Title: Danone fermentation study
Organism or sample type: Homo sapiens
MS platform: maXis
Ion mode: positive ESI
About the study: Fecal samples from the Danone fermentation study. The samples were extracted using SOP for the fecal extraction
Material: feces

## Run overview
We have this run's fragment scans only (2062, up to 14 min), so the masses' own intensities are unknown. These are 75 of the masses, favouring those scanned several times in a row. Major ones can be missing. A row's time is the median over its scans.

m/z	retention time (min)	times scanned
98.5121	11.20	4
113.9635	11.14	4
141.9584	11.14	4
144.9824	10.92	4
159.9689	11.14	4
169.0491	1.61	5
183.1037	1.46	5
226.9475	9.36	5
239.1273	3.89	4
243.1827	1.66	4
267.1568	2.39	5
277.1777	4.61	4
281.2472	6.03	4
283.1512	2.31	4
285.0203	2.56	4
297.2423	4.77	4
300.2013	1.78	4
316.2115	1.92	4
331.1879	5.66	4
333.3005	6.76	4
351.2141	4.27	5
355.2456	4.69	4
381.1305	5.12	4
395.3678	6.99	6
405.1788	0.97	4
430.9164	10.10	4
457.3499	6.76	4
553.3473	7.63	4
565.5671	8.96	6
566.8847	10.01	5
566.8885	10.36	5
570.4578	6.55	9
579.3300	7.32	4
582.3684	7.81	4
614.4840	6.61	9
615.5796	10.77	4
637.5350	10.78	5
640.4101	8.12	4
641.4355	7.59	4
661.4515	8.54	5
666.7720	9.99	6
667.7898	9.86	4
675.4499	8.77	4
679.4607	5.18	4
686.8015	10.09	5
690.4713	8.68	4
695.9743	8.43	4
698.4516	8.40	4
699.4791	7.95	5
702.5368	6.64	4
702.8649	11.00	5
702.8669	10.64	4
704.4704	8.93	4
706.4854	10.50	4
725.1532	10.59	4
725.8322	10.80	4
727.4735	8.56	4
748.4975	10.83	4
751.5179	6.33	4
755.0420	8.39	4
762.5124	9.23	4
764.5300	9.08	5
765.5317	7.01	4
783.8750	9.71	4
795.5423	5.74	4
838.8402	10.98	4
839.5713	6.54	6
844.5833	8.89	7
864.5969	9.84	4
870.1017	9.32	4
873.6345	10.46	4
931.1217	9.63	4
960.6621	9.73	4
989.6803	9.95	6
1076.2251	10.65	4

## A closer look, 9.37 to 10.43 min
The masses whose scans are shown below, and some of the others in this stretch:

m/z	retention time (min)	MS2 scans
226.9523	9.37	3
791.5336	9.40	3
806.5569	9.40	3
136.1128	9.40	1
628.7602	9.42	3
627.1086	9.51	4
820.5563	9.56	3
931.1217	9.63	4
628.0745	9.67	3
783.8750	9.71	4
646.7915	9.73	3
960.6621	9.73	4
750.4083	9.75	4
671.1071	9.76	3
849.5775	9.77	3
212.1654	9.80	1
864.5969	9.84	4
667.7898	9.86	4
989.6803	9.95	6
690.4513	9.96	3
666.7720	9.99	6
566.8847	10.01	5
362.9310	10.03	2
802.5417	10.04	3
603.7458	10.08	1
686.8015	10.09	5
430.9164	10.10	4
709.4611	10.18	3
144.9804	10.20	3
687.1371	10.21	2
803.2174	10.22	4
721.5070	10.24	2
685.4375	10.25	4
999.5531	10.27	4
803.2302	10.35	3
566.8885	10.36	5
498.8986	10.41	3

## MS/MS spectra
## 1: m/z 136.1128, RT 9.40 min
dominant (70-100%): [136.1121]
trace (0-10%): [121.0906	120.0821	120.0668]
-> Tentative composition C9H14N+. A better scan would help confirm this.

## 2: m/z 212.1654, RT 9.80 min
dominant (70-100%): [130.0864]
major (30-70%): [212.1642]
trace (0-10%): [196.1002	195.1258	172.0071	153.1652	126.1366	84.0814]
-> Likely formula C12H21NO2 ([M+H]+, ion C12H22NO2+). A better scan would help confirm this.
Chance of each structure for C12H21NO2 [M+H]+:
- 1-(cyclohexylamino)cyclopentane-1-carboxylic acid, O=C(O)C1(NC2CCCCC2)CCCC1, p=10%
- cyclohexyl piperidine-2-carboxylate, O=C(OC1CCCCC1)C1CCCCN1, p=3%
- other, p=87%
Fragment ions:
- m/z 130.0864 C6H12NO2+ loss of C6H10
- m/z 212.1642 C12H22NO2+ precursor

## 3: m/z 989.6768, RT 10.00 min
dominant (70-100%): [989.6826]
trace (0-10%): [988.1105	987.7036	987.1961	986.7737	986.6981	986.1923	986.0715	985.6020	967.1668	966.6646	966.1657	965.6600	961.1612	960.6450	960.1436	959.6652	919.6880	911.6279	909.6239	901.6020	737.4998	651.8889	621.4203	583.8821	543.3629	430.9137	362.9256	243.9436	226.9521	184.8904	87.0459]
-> Precursor loses CH2O to 959.6652, C6H6 to 911.6279.

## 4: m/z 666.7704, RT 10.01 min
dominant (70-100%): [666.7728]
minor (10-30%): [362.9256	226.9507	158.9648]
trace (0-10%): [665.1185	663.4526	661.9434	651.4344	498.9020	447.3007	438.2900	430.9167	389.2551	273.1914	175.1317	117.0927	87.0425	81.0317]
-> Likely inorganic or metal-containing ion.

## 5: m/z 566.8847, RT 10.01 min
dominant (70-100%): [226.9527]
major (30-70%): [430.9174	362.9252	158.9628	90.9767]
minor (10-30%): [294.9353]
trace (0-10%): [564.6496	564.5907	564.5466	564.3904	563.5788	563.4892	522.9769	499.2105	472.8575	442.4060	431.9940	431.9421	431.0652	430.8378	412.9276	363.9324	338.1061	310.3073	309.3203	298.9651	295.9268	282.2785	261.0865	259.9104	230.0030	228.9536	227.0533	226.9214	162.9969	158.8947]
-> Likely salt cluster ion.

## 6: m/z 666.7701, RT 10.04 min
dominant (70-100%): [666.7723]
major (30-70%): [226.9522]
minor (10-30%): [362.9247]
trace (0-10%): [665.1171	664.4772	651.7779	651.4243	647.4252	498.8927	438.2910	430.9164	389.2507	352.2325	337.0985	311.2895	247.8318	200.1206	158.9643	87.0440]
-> Likely inorganic or metal-containing ion.

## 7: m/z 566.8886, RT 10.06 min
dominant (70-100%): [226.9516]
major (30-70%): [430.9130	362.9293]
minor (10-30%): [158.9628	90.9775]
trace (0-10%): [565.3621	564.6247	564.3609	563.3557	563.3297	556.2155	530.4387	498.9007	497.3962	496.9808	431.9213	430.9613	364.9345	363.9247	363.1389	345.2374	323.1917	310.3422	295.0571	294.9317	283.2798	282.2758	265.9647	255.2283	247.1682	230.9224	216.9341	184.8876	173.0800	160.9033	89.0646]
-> Likely salt cluster ion.

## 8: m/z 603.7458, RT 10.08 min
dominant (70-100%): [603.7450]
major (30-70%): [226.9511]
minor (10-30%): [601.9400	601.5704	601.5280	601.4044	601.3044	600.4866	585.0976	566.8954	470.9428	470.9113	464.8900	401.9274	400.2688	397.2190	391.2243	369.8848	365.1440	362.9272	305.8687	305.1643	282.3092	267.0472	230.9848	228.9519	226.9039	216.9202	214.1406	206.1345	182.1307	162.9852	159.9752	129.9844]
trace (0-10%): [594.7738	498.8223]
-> Likely inorganic or metal-containing ion.

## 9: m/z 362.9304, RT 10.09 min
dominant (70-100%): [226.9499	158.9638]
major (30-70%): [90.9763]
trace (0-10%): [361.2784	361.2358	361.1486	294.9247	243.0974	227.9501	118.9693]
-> Likely inorganic or metal-containing ion.

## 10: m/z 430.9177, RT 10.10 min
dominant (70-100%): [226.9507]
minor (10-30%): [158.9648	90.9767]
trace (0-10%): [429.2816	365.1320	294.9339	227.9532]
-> Likely salt cluster ion.

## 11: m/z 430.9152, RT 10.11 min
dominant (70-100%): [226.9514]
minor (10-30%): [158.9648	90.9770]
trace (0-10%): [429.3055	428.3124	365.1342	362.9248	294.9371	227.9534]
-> Likely salt cluster ion.

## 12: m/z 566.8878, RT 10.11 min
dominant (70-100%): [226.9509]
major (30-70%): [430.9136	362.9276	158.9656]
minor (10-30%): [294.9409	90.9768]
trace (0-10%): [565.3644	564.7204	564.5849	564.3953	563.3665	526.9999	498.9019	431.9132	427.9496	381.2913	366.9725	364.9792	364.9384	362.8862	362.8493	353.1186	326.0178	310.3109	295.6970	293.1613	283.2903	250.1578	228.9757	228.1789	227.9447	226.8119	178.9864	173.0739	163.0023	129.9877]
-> Likely salt cluster ion.

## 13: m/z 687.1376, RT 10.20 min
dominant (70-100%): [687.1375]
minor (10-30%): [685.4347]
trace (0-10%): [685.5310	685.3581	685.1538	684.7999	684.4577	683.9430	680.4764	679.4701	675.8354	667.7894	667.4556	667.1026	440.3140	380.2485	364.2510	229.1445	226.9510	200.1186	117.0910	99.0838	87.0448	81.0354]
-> Small ions: 117.0910 C6H13O2+, 87.0448 C4H7O2+.

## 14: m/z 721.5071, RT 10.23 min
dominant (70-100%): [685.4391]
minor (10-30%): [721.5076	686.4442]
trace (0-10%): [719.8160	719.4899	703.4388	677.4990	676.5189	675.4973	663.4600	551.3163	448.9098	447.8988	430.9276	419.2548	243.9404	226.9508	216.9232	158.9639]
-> Tentative composition C44H70N2O4P+. Another ion of the same compound would help confirm this. Some main peaks are unassigned, so the spectrum may be mixed.

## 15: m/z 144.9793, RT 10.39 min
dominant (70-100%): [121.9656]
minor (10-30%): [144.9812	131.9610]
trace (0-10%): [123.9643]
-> Likely inorganic or metal-containing ion.

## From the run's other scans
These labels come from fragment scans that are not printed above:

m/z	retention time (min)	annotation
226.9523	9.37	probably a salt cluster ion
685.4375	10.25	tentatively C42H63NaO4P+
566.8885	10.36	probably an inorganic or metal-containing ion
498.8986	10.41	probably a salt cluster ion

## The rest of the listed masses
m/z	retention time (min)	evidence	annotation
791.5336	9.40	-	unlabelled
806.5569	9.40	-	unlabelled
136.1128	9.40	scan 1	tentatively C9H14N+
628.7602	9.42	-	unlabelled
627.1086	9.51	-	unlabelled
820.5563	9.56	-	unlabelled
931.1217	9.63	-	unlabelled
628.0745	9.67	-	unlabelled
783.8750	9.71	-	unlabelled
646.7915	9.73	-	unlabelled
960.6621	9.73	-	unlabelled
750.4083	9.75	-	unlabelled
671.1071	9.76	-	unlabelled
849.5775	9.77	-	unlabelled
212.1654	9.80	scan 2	probably C12H21NO2 [M+H]+
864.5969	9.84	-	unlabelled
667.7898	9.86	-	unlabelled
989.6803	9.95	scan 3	unlabelled
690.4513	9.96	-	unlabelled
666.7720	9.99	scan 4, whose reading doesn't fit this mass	unlabelled
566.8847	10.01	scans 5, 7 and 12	probably a salt cluster ion
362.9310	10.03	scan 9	probably an inorganic or metal-containing ion
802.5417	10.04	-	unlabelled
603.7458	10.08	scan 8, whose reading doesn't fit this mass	unlabelled
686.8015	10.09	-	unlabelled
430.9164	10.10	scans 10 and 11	probably a salt cluster ion
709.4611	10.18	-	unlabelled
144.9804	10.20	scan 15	probably an inorganic or metal-containing ion
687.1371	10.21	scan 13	unlabelled
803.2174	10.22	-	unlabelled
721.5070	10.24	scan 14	tentatively C44H70N2O4P+ (the spectrum may be mixed)
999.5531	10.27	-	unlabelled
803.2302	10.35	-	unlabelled